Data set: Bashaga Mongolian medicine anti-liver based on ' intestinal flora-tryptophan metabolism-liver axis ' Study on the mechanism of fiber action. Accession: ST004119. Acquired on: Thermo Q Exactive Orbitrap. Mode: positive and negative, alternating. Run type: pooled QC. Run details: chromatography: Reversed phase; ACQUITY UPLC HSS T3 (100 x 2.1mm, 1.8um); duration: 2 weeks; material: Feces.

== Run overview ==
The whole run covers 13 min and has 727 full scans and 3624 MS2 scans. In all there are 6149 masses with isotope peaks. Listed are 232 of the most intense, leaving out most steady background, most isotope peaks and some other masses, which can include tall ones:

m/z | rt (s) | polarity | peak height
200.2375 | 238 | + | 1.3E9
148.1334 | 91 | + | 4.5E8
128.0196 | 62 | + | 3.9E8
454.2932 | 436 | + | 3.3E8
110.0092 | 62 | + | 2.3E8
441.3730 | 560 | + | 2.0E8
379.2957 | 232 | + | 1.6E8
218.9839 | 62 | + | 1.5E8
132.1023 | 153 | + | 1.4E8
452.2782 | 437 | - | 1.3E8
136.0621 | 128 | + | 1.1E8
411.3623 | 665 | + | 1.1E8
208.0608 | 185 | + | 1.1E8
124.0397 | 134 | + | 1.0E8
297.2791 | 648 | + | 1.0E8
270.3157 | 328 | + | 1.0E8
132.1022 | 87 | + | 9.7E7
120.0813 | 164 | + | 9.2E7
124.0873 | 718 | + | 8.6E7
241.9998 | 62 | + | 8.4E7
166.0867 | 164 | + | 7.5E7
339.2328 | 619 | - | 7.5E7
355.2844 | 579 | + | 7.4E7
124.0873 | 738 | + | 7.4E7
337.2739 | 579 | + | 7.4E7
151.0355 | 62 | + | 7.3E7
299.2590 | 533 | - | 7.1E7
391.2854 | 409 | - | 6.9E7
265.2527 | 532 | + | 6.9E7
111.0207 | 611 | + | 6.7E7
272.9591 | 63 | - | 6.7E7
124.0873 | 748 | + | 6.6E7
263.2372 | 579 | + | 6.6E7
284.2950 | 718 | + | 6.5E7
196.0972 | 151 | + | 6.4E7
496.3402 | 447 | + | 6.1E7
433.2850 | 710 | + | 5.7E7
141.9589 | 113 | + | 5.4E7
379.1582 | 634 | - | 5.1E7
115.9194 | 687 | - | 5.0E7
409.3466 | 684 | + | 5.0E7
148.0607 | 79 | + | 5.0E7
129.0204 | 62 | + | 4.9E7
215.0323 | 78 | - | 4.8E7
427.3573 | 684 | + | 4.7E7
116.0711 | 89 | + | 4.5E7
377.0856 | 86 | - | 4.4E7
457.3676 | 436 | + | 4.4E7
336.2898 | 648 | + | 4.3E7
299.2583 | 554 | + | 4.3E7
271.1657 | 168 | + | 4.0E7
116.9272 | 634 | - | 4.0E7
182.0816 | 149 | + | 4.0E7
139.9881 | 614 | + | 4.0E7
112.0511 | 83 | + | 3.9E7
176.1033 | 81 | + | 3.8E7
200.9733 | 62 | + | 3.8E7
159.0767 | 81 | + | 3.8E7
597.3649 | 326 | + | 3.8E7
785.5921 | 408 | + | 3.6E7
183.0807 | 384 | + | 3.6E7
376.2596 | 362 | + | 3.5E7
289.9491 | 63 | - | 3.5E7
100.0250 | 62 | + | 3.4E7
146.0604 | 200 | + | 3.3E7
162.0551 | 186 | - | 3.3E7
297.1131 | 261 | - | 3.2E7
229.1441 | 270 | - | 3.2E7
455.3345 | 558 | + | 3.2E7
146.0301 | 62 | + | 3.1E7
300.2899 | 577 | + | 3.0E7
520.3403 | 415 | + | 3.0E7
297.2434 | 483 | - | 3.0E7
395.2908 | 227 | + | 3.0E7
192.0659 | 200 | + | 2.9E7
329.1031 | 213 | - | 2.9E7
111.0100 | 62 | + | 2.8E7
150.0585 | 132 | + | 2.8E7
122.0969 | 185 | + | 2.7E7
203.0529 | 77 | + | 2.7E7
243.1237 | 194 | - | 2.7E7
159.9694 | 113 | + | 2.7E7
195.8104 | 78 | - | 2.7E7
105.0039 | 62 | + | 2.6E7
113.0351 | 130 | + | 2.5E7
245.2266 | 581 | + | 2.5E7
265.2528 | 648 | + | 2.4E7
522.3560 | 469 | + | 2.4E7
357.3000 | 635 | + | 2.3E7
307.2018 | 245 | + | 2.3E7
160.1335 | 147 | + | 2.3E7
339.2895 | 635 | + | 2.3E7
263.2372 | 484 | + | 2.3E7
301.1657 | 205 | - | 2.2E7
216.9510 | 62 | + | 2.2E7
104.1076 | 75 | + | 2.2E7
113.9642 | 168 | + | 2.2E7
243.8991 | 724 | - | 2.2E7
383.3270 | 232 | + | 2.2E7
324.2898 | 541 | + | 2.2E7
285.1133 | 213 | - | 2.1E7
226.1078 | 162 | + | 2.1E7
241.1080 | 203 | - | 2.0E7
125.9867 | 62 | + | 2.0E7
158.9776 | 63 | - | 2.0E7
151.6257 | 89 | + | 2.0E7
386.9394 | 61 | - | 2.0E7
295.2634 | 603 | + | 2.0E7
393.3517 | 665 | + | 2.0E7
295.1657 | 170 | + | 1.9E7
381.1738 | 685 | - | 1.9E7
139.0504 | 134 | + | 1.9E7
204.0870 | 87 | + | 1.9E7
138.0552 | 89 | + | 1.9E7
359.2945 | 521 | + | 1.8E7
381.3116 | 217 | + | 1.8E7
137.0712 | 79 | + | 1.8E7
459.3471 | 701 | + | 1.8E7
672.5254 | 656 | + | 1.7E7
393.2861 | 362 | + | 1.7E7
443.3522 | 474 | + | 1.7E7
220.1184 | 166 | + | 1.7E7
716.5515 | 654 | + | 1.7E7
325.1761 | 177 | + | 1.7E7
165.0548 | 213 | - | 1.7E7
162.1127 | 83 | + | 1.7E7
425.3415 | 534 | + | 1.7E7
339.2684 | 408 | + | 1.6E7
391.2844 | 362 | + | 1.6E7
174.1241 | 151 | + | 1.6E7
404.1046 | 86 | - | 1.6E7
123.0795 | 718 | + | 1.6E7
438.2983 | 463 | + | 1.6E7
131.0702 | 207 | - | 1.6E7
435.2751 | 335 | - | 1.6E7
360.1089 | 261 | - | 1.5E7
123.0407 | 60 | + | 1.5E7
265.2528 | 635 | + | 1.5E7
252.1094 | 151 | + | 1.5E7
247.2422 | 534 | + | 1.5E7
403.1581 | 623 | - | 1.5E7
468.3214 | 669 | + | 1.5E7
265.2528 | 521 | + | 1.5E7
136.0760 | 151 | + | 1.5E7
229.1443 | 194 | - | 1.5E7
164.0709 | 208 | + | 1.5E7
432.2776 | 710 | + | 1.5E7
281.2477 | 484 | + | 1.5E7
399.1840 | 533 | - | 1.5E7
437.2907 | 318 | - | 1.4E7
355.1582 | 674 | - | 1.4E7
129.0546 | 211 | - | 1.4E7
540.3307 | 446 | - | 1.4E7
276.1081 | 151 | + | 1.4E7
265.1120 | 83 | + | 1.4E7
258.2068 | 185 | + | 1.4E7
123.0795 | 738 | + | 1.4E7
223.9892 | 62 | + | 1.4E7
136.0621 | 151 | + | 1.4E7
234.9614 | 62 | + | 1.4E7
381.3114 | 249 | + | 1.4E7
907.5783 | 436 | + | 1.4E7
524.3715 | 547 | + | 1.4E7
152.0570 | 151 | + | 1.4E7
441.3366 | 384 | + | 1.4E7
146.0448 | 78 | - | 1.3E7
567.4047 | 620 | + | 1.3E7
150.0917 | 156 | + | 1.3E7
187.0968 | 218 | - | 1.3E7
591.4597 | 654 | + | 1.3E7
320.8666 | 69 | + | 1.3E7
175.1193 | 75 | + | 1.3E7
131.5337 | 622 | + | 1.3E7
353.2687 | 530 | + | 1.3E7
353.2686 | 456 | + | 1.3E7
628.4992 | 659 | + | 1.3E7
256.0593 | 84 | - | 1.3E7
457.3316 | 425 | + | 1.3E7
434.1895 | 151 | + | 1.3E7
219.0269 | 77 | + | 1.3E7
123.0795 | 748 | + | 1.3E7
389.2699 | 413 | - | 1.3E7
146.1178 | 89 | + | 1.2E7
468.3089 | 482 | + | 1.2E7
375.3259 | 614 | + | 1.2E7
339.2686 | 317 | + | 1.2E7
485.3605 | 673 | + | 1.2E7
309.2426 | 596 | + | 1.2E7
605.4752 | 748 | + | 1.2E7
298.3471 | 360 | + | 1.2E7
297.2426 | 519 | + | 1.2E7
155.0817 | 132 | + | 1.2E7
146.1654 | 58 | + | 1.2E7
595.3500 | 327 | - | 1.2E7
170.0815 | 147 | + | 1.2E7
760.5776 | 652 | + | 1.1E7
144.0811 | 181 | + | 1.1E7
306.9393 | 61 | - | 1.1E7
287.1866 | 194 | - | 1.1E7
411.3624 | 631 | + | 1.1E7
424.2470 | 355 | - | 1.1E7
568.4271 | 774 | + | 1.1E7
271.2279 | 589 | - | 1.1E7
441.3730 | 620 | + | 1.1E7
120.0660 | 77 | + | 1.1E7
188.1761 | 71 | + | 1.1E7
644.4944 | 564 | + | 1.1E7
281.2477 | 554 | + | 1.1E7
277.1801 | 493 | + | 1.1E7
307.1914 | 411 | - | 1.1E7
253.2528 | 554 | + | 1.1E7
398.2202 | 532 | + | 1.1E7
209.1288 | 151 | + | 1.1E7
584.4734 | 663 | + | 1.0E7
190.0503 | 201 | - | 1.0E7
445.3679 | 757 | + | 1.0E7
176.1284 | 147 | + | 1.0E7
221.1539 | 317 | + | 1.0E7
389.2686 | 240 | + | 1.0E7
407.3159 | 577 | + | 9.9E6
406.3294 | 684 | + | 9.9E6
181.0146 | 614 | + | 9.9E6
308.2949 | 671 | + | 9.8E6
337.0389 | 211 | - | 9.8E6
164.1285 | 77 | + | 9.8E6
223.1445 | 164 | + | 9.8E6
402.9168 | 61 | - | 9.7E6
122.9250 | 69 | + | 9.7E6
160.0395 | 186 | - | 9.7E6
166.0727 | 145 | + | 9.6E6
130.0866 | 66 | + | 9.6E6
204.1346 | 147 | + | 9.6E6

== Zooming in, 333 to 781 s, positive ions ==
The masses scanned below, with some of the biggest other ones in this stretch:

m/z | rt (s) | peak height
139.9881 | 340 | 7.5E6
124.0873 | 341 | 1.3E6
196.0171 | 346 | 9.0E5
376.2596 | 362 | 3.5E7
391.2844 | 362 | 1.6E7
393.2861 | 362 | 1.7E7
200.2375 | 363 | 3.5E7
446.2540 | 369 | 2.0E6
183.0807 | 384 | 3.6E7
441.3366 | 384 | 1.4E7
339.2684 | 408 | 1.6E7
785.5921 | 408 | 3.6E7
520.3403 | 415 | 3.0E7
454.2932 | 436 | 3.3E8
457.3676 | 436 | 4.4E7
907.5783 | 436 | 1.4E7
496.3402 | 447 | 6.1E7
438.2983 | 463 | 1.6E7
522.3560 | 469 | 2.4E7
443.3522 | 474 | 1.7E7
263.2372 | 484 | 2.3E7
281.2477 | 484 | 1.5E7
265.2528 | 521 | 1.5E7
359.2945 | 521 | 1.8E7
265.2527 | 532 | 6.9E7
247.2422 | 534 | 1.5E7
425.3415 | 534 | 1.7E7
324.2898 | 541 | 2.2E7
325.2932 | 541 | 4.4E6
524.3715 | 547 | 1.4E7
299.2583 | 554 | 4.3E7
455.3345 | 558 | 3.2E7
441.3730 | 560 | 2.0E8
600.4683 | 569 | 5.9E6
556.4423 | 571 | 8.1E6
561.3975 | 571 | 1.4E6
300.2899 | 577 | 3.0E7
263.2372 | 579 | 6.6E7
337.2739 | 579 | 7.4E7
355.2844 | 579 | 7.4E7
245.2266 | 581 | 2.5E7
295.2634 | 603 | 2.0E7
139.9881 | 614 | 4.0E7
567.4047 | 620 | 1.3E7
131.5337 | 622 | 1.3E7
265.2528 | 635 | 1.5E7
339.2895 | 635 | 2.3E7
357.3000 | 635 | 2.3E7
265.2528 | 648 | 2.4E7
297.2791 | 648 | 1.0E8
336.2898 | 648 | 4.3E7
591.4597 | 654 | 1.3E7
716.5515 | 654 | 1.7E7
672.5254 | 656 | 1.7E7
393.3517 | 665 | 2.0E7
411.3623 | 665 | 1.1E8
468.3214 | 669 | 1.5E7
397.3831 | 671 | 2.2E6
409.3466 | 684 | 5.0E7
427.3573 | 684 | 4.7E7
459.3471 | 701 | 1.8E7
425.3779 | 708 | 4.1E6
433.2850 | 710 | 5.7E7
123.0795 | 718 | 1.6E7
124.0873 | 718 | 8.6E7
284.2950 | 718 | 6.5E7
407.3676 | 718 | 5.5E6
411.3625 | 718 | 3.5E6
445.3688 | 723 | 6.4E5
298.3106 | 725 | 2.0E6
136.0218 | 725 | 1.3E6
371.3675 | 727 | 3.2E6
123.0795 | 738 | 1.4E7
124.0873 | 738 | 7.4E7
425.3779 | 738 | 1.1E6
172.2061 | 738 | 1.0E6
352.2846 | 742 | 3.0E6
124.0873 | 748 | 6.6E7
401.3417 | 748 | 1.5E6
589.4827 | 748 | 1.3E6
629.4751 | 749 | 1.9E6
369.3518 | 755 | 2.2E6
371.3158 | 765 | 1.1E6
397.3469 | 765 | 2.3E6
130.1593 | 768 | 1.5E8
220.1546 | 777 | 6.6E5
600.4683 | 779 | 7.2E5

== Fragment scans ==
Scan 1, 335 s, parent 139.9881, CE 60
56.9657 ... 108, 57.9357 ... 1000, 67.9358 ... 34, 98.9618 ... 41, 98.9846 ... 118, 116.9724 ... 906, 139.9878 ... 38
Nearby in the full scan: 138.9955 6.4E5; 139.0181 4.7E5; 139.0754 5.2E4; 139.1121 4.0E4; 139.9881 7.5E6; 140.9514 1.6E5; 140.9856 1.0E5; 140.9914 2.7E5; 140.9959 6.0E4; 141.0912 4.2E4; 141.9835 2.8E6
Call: Reads as inorganic or metal-containing ion.

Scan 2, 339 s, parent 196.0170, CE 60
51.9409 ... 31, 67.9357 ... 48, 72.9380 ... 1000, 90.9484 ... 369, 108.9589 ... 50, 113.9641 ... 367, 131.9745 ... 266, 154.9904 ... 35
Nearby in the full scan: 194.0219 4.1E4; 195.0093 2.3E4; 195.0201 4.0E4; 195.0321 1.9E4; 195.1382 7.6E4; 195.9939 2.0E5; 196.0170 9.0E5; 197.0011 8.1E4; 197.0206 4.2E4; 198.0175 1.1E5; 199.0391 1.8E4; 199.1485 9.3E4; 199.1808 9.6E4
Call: Reads as inorganic or metal-containing ion.

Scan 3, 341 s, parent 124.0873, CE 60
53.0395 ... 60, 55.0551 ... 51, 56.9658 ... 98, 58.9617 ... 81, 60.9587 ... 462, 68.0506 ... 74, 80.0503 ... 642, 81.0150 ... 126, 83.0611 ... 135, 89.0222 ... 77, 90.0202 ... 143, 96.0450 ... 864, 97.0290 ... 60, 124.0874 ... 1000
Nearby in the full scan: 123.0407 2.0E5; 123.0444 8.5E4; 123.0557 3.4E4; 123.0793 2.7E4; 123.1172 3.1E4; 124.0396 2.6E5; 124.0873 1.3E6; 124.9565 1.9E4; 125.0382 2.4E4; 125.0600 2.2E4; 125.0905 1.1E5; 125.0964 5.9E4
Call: Ion formula probably C6H10N3+. This spectrum alone may not be enough to confirm it.

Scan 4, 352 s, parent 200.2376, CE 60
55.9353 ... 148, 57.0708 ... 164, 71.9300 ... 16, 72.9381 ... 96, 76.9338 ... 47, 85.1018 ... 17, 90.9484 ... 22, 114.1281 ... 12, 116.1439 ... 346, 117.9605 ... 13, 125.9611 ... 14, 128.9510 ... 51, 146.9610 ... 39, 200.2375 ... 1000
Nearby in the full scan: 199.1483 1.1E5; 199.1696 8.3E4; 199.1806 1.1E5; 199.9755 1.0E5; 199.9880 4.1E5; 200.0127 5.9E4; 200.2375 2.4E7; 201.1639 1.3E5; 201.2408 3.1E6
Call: Ion formula probably C13H30N+. This spectrum alone may not be enough to confirm it.
Annotated peaks: 200.2375: precursor | 116.1439: C7H18N+ | 85.1018: C6H13+ | 57.0708: C4H9+

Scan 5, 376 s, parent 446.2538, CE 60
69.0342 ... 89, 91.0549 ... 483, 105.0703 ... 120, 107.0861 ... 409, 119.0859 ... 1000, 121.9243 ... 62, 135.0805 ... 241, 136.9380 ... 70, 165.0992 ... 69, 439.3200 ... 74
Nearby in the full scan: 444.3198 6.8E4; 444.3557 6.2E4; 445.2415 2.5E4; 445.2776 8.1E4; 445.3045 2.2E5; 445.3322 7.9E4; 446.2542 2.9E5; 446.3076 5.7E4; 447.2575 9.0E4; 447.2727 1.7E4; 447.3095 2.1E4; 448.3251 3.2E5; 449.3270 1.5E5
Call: Ion C25H36NO6+, likely [M+NH4]+ of C25H32O6; structure open.
Annotated peaks: 135.0805: C9H11O+ | 119.0859: C9H11+ | 107.0861: C8H11+ | 105.0703: C8H9+ | 91.0549: C7H7+ | 69.0342: C4H5O+
Chance of each structure for C25H32O6 [M+NH4]+: 13% Cc1ccc(C2OC(C(O)CO)C3OC(c4ccc(C)c(C)c4)OC(C)C3O2)cc1C | 9% Cc1ccc(C2OC3COC(c4ccc(C(C)C)cc4)OC3C(C(O)CO)O2)cc1C | 5% Cc1ccc(C2OCC3OC(c4ccc(C(C)C)cc4)OC(C(O)CO)C3O2)cc1C | 73% none of these

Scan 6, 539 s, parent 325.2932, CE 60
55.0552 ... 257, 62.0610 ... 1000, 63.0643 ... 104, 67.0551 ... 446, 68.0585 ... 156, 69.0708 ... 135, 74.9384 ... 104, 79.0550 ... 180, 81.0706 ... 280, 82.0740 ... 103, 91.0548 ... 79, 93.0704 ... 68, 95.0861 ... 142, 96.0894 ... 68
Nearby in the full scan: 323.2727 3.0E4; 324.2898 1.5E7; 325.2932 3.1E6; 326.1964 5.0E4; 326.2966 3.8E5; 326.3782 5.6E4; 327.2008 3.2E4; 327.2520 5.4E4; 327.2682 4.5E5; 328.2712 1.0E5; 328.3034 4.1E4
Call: Tentatively the lipid NAE 18:2 (C20H37NO2, [M+H]+). The selected precursor is its M+1 isotope peak.

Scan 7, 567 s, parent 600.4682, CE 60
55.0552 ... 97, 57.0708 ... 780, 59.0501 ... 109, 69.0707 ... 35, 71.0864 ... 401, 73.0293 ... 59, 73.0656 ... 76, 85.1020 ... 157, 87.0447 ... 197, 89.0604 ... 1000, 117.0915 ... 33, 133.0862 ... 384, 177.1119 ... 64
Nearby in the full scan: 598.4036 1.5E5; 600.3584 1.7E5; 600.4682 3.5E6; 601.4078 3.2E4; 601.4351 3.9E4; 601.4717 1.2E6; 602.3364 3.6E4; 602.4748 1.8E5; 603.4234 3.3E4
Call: Likely Polidocanol, CCCCCCCCCCCCOCCOCCOCCOCCOCCOCCOCCOCCOCCO or a close isomer (C30H62O10, [M+NH4]+).
Annotated peaks: 133.0862: C6H13O3+ | 89.0604: C4H9O2+ | 87.0447: C4H7O2+ | 85.1020: C6H13+ | 73.0656: C4H9O+ | 73.0293: C3H5O2+ | 71.0864: C5H11+ | 59.0501: C3H7O+ | 57.0708: C4H9+ | 55.0552: C4H7+

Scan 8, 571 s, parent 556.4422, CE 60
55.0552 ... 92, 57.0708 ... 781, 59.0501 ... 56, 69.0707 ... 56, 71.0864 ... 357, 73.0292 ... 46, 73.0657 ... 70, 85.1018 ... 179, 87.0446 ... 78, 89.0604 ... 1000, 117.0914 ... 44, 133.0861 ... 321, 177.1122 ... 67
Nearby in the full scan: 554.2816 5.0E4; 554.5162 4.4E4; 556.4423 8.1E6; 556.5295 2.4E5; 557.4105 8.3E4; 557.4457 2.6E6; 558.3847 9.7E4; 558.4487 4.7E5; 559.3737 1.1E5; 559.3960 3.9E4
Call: Likely Octaethylene glycol monododecyl ether, CCCCCCCCCCCCOCCOCCOCCOCCOCCOCCOCCOCCO or a close isomer (C28H58O9, [M+NH4]+).
Annotated peaks: 177.1122: C8H17O4+ | 133.0861: C6H13O3+ | 117.0914: C6H13O2+ | 89.0604: C4H9O2+ | 87.0446: C4H7O2+ | 85.1018: C6H13+ | 73.0657: C4H9O+ | 73.0292: C3H5O2+ | 71.0864: C5H11+ | 69.0707: C5H9+ | 59.0501: C3H7O+ | 57.0708: C4H9+ | 55.0552: C4H7+

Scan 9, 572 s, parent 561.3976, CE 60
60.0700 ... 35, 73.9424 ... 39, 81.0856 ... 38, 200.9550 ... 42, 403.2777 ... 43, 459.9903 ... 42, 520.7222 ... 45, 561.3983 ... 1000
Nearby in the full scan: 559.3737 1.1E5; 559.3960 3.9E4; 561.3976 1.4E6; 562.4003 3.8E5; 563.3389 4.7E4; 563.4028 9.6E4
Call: Elutes with scan 8, and the two masses fit one molecule, C28H58O9, as [M+NH4]+ there and [M+Na]+ here. The ion is then C28H58NaO9+.

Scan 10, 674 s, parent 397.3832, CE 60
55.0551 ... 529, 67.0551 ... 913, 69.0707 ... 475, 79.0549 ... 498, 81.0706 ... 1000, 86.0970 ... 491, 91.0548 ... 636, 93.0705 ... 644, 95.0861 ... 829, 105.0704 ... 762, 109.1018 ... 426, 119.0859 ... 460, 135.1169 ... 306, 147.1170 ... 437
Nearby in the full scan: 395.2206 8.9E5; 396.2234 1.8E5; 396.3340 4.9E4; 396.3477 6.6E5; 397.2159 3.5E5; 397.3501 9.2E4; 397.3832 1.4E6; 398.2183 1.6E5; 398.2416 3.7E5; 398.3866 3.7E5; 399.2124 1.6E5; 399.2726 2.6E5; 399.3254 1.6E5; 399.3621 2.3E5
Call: By mass alone: 119.0859 C9H11+, 109.1018 C8H13+, 105.0704 C8H9+, 95.0861 C7H11+, 93.0705 C7H9+, 91.0548 C7H7+, 86.0970 C5H12N+, 81.0706 C6H9+, 79.0549 C6H7+, 69.0707 C5H9+, 67.0551 C5H7+. Often a marker: 91.0548 (benzyl or tropylium), 86.0970 (leucine or isoleucine immonium); isomers are possible.

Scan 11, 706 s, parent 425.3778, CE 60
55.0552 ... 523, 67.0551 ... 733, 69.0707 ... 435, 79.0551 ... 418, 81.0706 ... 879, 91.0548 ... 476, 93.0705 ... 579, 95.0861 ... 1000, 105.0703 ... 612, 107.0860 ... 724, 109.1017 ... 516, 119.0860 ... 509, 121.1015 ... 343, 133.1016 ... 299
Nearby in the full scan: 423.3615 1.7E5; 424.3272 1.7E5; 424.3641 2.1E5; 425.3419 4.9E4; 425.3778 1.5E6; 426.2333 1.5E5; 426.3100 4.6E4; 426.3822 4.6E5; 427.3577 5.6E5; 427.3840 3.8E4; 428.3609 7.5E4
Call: Ion formula C30H49O+; adduct and structure open.
Annotated peaks: 133.1016: C10H13+ | 121.1015: C9H13+ | 119.0860: C9H11+ | 109.1017: C8H13+ | 107.0860: C8H11+ | 105.0703: C8H9+ | 95.0861: C7H11+ | 93.0705: C7H9+ | 91.0548: C7H7+ | 81.0706: C6H9+ | 79.0551: C6H7+ | 69.0707: C5H9+ | 67.0551: C5H7+ | 55.0552: C4H7+

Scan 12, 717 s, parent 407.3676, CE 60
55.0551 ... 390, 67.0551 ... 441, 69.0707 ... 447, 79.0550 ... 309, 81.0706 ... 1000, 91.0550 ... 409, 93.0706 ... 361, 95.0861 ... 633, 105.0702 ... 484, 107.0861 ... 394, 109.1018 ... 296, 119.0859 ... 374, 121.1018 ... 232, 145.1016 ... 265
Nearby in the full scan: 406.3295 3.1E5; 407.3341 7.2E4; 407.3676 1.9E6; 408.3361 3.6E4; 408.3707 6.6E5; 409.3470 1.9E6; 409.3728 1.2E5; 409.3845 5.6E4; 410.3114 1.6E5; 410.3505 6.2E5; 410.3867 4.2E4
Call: Ion formula C30H47+; adduct and structure open.
Annotated peaks: 145.1016: C11H13+ | 121.1018: C9H13+ | 119.0859: C9H11+ | 109.1018: C8H13+ | 107.0861: C8H11+ | 105.0702: C8H9+ | 95.0861: C7H11+ | 93.0706: C7H9+ | 91.0550: C7H7+ | 81.0706: C6H9+ | 79.0550: C6H7+ | 69.0707: C5H9+ | 67.0551: C5H7+ | 55.0551: C4H7+

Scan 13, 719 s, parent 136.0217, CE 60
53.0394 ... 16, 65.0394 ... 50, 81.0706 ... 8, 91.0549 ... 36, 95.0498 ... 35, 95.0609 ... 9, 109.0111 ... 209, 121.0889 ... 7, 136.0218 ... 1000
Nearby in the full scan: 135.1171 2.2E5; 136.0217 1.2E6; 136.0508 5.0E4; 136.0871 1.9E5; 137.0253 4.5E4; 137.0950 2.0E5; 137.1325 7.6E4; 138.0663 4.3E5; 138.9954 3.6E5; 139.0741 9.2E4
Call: Ion formula C7H6NS+; adduct and structure open. Class: Benzothiazoles.
Annotated peaks: 136.0218: precursor | 109.0111: C6H5S+ | 65.0394: C5H5+

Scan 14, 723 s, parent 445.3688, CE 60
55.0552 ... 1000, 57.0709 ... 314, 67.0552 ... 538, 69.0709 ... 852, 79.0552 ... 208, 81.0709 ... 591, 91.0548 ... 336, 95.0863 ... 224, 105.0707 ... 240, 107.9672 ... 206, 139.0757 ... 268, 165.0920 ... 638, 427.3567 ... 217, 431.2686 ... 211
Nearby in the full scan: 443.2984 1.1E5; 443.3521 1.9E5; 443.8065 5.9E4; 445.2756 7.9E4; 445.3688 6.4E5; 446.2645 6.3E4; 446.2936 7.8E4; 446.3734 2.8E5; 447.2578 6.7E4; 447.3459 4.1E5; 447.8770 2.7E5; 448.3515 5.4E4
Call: Ion formula C29H49O3+; adduct and structure open. Class: Prenol lipids.
Annotated peaks: 165.0920: C10H13O2+ | 139.0757: C8H11O2+ | 105.0707: C8H9+ | 95.0863: C7H11+ | 91.0548: C7H7+ | 81.0709: C6H9+ | 79.0552: C6H7+ | 69.0709: C5H9+ | 67.0552: C5H7+ | 57.0709: C4H9+ | 55.0552: C4H7+

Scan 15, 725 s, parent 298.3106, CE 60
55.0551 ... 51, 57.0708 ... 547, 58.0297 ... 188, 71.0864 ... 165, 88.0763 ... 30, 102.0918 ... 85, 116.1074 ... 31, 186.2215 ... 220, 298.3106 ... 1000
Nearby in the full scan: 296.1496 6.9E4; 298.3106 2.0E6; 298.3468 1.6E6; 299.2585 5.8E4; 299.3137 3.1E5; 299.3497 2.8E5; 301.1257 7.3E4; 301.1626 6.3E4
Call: Ion C19H40NO+, likely [M+H]+ of C19H39NO; structure open. Class: Fatty Acyls.
Annotated peaks: 298.3106: precursor | 116.1074: C6H14NO+ | 102.0918: C5H12NO+ | 88.0763: C4H10NO+ | 71.0864: C5H11+ | 58.0297: C2H4NO+ | 57.0708: C4H9+ | 55.0551: C4H7+
Chance of each structure for C19H39NO [M+H]+: 14% N-methyloctadecanamide, CCCCCCCCCCCCCCCCCC(=O)NC | 86% none of these

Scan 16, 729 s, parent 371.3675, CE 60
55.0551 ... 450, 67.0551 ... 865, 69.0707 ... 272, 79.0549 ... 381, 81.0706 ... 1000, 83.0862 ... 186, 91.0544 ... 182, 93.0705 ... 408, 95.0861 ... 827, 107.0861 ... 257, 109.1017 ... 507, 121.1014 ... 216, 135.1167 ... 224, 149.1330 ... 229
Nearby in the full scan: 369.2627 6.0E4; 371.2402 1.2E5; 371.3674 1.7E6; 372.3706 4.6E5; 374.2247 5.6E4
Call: Ion formula C27H47+; adduct and structure open.
Annotated peaks: 149.1330: C11H17+ | 135.1167: C10H15+ | 121.1014: C9H13+ | 109.1017: C8H13+ | 107.0861: C8H11+ | 95.0861: C7H11+ | 93.0705: C7H9+ | 91.0544: C7H7+ | 83.0862: C6H11+ | 81.0706: C6H9+ | 79.0549: C6H7+ | 69.0707: C5H9+ | 67.0551: C5H7+ | 55.0551: C4H7+

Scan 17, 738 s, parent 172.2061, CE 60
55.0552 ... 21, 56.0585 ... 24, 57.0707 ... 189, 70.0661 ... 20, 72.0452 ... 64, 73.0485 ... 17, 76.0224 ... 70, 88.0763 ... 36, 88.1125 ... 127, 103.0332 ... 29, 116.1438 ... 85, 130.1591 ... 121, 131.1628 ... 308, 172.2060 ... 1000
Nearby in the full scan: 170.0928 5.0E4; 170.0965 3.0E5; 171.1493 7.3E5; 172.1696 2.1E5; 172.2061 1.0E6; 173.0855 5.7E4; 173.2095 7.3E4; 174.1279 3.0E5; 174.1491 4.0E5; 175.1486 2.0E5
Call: Ion C11H26N+, likely [M+H]+ of C11H25N; structure open. Class: Organonitrogen compounds.
Annotated peaks: 172.2060: precursor | 130.1591: C8H20N+ | 116.1438: C7H18N+ | 88.1125: C5H14N+ | 57.0707: C4H9+ | 55.0552: C4H7+
Chance of each structure for C11H25N [M+H]+: 40% Iproheptine, CC(C)CCCC(C)NC(C)C | 5% 3-methyl-N-pentan-2-ylpentan-2-amine, CCCC(C)NC(C)C(C)CC | 3% undecan-1-amine, CCCCCCCCCCCN | 52% none of these

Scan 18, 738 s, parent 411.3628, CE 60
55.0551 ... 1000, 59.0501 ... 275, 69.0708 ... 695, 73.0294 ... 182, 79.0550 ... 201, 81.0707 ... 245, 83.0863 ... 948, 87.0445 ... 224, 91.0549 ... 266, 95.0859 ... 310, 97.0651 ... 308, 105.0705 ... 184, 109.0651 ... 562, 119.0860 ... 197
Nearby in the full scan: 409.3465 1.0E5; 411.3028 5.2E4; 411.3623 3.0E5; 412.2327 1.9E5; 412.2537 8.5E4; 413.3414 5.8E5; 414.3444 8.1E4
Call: Ion C29H47O+, likely [M+H]+ of C29H46O; structure open. Class: Steroids and steroid derivatives.
Annotated peaks: 119.0860: C9H11+ | 109.0651: C7H9O+ | 105.0705: C8H9+ | 97.0651: C6H9O+ | 95.0859: C7H11+ | 91.0549: C7H7+ | 83.0863: C6H11+ | 81.0707: C6H9+ | 79.0550: C6H7+ | 69.0708: C5H9+ | 59.0501: C3H7O+ | 55.0551: C4H7+
Chance of each structure for C29H46O [M+H]+: 12% Stigmasta-4,22-dien-3-one, CCC(C=CC(C)C1CCC2C3CCC4=CC(=O)CCC4(C)C3CCC12C)C(C)C | 10% C=C1CCC(O)CC1=CC=C1CCCC2(C)C1CCC2C(C)C=CC(C)C(C)(C)C | 6% C=C1CCC(O)CC1=CC=C1CCCC2(C)C1CCC2C(C)C=CC(CC)C(C)C | 5% C=C1CCC(O)CC1=CC=C1CCCC2(C)C1CCC2C(C)C=CC(C)(C)C(C)C | 67% none of these

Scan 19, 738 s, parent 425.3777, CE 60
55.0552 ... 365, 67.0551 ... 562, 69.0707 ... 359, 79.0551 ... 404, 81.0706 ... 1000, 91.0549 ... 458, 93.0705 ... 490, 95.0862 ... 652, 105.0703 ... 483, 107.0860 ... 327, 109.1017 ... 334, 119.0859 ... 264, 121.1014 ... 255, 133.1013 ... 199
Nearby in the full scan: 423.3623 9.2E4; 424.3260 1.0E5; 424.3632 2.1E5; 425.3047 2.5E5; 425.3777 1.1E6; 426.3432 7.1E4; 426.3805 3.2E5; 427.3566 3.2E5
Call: Ion formula C30H49O+; adduct and structure open.
Annotated peaks: 133.1013: C10H13+ | 121.1014: C9H13+ | 119.0859: C9H11+ | 109.1017: C8H13+ | 107.0860: C8H11+ | 105.0703: C8H9+ | 95.0862: C7H11+ | 93.0705: C7H9+ | 91.0549: C7H7+ | 81.0706: C6H9+ | 79.0551: C6H7+ | 69.0707: C5H9+ | 67.0551: C5H7+ | 55.0552: C4H7+

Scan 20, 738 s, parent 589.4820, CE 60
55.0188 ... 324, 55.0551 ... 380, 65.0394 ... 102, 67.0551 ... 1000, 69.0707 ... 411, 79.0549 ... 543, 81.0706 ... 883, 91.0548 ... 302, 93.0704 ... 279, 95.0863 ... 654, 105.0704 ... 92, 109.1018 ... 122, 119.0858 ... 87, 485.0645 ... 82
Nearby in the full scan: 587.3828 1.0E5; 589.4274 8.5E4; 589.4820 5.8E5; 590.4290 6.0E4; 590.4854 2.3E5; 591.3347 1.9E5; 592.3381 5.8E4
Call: Ion formula probably C37H65O5+.
Annotated peaks: 119.0858: C9H11+ | 109.1018: C8H13+ | 105.0704: C8H9+ | 95.0863: C7H11+ | 93.0704: C7H9+ | 91.0548: C7H7+ | 81.0706: C6H9+ | 79.0549: C6H7+ | 69.0707: C5H9+ | 67.0551: C5H7+ | 65.0394: C5H5+ | 55.0551: C4H7+ | 55.0188: C3H3O+
Chance of each structure for C37H64O5 [M+H]+: 11% CCCCCCCCCCC1OC1CCC1OC1CCC1OC1CCCCCCCCCCCCC1=CC(C)OC1=O | 89% none of these

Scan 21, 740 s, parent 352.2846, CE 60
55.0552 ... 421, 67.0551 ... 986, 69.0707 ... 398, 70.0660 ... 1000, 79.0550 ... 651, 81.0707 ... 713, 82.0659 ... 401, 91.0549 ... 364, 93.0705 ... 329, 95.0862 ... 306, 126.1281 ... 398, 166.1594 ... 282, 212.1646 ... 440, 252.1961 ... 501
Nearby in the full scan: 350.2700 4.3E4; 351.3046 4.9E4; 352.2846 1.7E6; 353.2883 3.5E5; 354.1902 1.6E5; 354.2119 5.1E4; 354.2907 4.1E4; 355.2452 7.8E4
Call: Ion formula C21H38NO3+; adduct and structure open.
Annotated peaks: 166.1594: C11H20N+ | 126.1281: C8H16N+ | 95.0862: C7H11+ | 93.0705: C7H9+ | 91.0549: C7H7+ | 82.0659: C5H8N+ | 81.0707: C6H9+ | 79.0550: C6H7+ | 70.0660: C4H8N+ | 69.0707: C5H9+ | 67.0551: C5H7+ | 55.0552: C4H7+

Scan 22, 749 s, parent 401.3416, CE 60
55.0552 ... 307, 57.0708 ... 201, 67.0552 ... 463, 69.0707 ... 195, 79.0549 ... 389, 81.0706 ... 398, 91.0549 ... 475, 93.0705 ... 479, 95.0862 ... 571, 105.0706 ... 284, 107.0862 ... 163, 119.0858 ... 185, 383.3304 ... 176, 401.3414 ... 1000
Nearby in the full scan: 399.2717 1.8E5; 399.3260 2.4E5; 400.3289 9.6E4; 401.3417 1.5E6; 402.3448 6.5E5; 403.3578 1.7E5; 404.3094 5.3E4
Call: Ion formula C27H45O2+; adduct and structure open. Class: Steroids and steroid derivatives.
Annotated peaks: 401.3414: precursor | 119.0858: C9H11+ | 107.0862: C8H11+ | 105.0706: C8H9+ | 95.0862: C7H11+ | 93.0705: C7H9+ | 91.0549: C7H7+ | 81.0706: C6H9+ | 79.0549: C6H7+ | 69.0707: C5H9+ | 67.0552: C5H7+ | 57.0708: C4H9+ | 55.0552: C4H7+
Chance of each structure for C27H44O2 [M+H]+: 20% alfacalcidol, C=C1C(=CC=C2CCCC3(C)C2CCC3C(C)CCCC(C)C)CC(O)CC1O | 9% Calcidiol, C=C1CCC(O)CC1=CC=C1CCCC2(C)C1CCC2C(C)CCCC(C)(C)O | 6% C=C1C(=CC=C2CCCC3(C)C2CCC3C(C)CCCC(C)(C)O)CCCC1O | 6% C=C1CC(O)C(O)CC1=CC=C1CCCC2(C)C1CCC2C(C)CCCC(C)C | 59% none of these

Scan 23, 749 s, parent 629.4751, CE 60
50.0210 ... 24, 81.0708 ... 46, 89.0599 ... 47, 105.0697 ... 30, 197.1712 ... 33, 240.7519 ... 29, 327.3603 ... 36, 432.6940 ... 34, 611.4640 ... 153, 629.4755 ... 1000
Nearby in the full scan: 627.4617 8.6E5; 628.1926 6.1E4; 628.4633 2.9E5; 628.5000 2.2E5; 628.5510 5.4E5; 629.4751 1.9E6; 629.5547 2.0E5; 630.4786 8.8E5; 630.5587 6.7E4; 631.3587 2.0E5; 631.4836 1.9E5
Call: By mass alone: 89.0599 C4H9O2+, 81.0708 C6H9+. Often a marker: 89.0599 (polyethylene glycol unit); isomers are possible.

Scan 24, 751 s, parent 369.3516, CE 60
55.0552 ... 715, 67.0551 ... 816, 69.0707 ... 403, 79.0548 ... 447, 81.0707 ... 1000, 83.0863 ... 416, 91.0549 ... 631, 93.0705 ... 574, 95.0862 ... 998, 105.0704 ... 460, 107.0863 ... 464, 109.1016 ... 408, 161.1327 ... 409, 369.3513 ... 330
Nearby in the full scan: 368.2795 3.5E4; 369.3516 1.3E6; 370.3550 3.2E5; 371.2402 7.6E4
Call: Ion formula C27H45+; adduct and structure open. Class: Steroids and steroid derivatives.
Annotated peaks: 369.3513: precursor | 161.1327: C12H17+ | 109.1016: C8H13+ | 107.0863: C8H11+ | 105.0704: C8H9+ | 95.0862: C7H11+ | 93.0705: C7H9+ | 91.0549: C7H7+ | 83.0863: C6H11+ | 81.0707: C6H9+ | 79.0548: C6H7+ | 69.0707: C5H9+ | 67.0551: C5H7+ | 55.0552: C4H7+

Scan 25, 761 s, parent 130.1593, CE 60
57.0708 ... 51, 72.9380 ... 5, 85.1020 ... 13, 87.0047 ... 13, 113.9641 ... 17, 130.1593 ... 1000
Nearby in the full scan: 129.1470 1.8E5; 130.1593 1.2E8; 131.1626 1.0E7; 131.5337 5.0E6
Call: Ion formula C8H20N+; adduct and structure open. Class: Organonitrogen compounds.
Annotated peaks: 130.1593: precursor | 85.1020: C6H13+ | 57.0708: C4H9+

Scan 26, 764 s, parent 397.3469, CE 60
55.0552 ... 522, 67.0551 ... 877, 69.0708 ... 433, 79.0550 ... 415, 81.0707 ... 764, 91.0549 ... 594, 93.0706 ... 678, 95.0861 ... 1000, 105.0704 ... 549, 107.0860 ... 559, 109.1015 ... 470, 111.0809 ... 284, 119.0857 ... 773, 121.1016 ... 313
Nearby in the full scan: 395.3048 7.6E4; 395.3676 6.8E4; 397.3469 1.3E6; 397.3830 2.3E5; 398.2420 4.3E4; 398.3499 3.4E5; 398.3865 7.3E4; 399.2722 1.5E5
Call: Ion formula C28H45O+; adduct and structure open.
Annotated peaks: 121.1016: C9H13+ | 119.0857: C9H11+ | 111.0809: C7H11O+ | 109.1015: C8H13+ | 107.0860: C8H11+ | 105.0704: C8H9+ | 95.0861: C7H11+ | 93.0706: C7H9+ | 91.0549: C7H7+ | 81.0707: C6H9+ | 79.0550: C6H7+ | 69.0708: C5H9+ | 67.0551: C5H7+ | 55.0552: C4H7+
Chance of each structure for C28H44O [M+H]+: 19% Vitamin D2, C=C1CCC(O)CC1=CC=C1CCCC2(C)C1CCC2C(C)C=CC(C)C(C)C | 4% C=C1C(=O)CCCCC1=CC=C1CCCC2(C)C1CCC2C(C)CCCC(C)C | 77% none of these

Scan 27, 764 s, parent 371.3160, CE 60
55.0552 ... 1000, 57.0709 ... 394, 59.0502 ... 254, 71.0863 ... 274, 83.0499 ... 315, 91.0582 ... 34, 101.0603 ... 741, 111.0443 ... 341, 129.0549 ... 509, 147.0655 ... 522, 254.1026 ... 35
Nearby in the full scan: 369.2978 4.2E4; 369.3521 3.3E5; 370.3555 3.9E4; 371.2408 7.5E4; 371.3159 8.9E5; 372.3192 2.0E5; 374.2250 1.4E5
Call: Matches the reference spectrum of Di(2-ethylhexyl) adipate. Formula C22H42O4, ion [M+H]+, structure CCCCC(CC)COC(=O)CCCCC(=O)OCC(CC)CCCC. Compound class: Lipids and lipid-like molecules > Fatty Acyls.
Annotated peaks: 129.0549: C6H9O3+ | 111.0443: C6H7O2+ | 101.0603: C5H9O2+ | 83.0499: C5H7O+ | 71.0863: C5H11+ | 59.0502: C3H7O+ | 57.0709: C4H9+ (*CCCC) | 55.0552: C4H7+

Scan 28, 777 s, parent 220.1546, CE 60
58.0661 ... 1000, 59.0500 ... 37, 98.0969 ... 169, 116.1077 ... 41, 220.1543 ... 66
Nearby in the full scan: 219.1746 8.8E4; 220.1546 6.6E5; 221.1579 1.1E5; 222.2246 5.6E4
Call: Ion formula C10H22NO4+; adduct and structure open.
Annotated peaks: 220.1543: precursor | 116.1077: C6H14NO+ | 98.0969: C6H12N+ | 58.0661: C3H8N+

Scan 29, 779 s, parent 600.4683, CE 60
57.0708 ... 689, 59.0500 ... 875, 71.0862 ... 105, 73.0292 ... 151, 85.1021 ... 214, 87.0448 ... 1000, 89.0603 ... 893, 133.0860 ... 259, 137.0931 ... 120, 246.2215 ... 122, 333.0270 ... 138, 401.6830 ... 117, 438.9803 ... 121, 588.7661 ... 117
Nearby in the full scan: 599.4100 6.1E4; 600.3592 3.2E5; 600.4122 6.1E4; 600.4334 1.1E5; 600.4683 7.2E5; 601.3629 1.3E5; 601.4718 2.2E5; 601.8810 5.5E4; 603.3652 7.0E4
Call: Polidocanol, CCCCCCCCCCCCOCCOCCOCCOCCOCCOCCOCCOCCOCCO or a close isomer (C30H62O10, [M+NH4]+). Class: Organooxygen compounds.
Annotated peaks: 133.0860: C6H13O3+ | 89.0603: C4H9O2+ | 87.0448: C4H7O2+ | 85.1021: C6H13+ | 73.0292: C3H5O2+ | 71.0862: C5H11+ | 59.0500: C3H7O+ | 57.0708: C4H9+
Chance of each structure for C30H62O10 [M+NH4]+: 46% Polidocanol, CCCCCCCCCCCCOCCOCCOCCOCCOCCOCCOCCOCCOCCO | 54% none of these

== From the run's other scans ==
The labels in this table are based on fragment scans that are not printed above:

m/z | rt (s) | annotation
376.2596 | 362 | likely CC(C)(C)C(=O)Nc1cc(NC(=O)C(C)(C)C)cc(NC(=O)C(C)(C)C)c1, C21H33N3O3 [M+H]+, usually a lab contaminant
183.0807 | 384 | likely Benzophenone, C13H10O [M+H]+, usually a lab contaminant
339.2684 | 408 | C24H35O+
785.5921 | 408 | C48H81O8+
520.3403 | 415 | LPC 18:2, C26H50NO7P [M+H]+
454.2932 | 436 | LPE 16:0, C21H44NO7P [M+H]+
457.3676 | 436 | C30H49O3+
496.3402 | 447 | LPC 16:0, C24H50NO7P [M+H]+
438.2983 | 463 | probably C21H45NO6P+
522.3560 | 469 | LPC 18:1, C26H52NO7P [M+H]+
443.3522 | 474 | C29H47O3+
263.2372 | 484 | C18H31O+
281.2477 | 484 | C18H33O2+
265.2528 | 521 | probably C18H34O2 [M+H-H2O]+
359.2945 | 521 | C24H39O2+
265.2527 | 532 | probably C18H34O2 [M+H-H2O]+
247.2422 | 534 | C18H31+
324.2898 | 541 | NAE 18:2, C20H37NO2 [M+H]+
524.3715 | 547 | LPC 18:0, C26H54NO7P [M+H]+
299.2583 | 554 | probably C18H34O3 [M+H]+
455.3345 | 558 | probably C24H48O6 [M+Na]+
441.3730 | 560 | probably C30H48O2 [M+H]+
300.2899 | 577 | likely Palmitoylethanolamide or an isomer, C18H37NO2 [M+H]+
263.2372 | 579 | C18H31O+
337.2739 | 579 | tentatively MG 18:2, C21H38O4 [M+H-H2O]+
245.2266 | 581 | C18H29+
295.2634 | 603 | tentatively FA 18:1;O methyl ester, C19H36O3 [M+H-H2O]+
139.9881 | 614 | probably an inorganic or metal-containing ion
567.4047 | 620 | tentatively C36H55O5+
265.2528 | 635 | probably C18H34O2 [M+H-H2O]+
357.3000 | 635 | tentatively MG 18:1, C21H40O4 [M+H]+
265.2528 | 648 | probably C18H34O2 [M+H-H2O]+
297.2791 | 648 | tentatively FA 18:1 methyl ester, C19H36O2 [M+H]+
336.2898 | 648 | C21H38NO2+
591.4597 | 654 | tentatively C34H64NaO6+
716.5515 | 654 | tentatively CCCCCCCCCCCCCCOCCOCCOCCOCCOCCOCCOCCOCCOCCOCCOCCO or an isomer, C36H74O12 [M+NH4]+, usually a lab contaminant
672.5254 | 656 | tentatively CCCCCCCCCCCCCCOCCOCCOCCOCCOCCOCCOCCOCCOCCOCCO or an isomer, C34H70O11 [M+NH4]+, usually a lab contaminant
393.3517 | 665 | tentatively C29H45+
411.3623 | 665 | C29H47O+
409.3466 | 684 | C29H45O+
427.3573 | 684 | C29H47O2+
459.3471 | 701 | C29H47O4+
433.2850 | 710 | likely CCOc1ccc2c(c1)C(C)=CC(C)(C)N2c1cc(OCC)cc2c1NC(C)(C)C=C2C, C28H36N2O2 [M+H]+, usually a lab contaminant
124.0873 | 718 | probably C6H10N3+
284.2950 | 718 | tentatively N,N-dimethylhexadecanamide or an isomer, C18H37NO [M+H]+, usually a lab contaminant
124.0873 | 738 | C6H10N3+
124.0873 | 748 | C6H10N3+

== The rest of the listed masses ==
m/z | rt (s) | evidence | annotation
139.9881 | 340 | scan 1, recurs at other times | probably an inorganic or metal-containing ion (perhaps background, or a peak's tail)
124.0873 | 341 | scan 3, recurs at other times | tentatively C6H10N3+ (perhaps background, or a peak's tail)
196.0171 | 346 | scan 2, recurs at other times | probably an inorganic or metal-containing ion (perhaps background, or a peak's tail)
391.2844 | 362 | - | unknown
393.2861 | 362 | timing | probably [M+NH4]+ of the molecule that gives 376.2596 (C21H33N3O3), usually a lab contaminant
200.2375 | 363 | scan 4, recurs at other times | tentatively C13H30N+ (perhaps background, or a peak's tail)
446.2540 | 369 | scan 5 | probably C25H32O6 [M+NH4]+
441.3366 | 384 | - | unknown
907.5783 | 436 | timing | probably [2M+H]+ of the molecule that gives 454.2932 (LPE 16:0)
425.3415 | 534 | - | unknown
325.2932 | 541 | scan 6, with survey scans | probably an isotope peak of 324.2898
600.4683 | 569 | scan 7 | likely Polidocanol or an isomer, C30H62O10 [M+NH4]+, usually a lab contaminant
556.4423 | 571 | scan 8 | likely Octaethylene glycol monododecyl ether or an isomer, C28H58O9 [M+NH4]+, usually a lab contaminant
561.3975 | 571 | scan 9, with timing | probably [M+Na]+ of the molecule that gives 556.4423 (likely Octaethylene glycol monododecyl ether or an isomer), usually a lab contaminant
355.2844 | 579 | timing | probably [M+H]+ of the molecule that gives 337.2739 (tentatively MG 18:2)
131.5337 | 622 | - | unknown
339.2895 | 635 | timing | probably [M+H-H2O]+ of the molecule that gives 357.3000 (tentatively MG 18:1)
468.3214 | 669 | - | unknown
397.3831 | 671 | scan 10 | unknown
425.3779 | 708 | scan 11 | C30H49O+
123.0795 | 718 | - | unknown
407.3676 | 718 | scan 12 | C30H47+
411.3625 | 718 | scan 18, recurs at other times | probably C29H46O [M+H]+ (perhaps background, or a peak's tail)
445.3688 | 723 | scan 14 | C29H49O3+
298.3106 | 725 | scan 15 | probably C19H39NO [M+H]+
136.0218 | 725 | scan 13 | C7H6NS+
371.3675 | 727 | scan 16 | C27H47+
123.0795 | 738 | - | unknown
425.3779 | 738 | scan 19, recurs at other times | C30H49O+ (perhaps background, or a peak's tail)
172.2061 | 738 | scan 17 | probably C11H25N [M+H]+
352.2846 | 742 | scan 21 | C21H38NO3+
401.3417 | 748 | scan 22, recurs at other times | C27H45O2+ (perhaps background, or a peak's tail)
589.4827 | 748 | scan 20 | tentatively C37H65O5+
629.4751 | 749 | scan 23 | unknown
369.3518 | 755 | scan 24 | C27H45+
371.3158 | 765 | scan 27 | putatively Di(2-ethylhexyl) adipate, C22H42O4 [M+H]+, usually a lab contaminant
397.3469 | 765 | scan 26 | C28H45O+
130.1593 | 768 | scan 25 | C8H20N+
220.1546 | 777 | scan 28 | C10H22NO4+
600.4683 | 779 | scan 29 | Polidocanol or an isomer, C30H62O10 [M+NH4]+, usually a lab contaminant

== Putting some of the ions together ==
- At 362 s, 2 masses probably come from one molecule, likely CC(C)(C)C(=O)Nc1cc(NC(=O)C(C)(C)C)cc(NC(=O)C(C)(C)C)c1 (C21H33N3O3), usually a lab contaminant: 376.2596 [M+H]+ and 393.2861 [M+NH4]+.
- At 436 s, 2 masses probably come from one molecule, LPE 16:0 (C21H44NO7P): 454.2932 [M+H]+ and 907.5783 [2M+H]+.
- At 571 s, 2 masses probably come from one molecule, likely Octaethylene glycol monododecyl ether or an isomer (C28H58O9), usually a lab contaminant: 556.4423 [M+NH4]+ and 561.3975 [M+Na]+.
- At 579 s, 2 masses probably come from one molecule, tentatively MG 18:2 (C21H38O4): 337.2739 [M+H-H2O]+ and 355.2844 [M+H]+.
- At 635 s, 2 masses probably come from one molecule, tentatively MG 18:1 (C21H40O4): 357.3000 [M+H]+ and 339.2895 [M+H-H2O]+.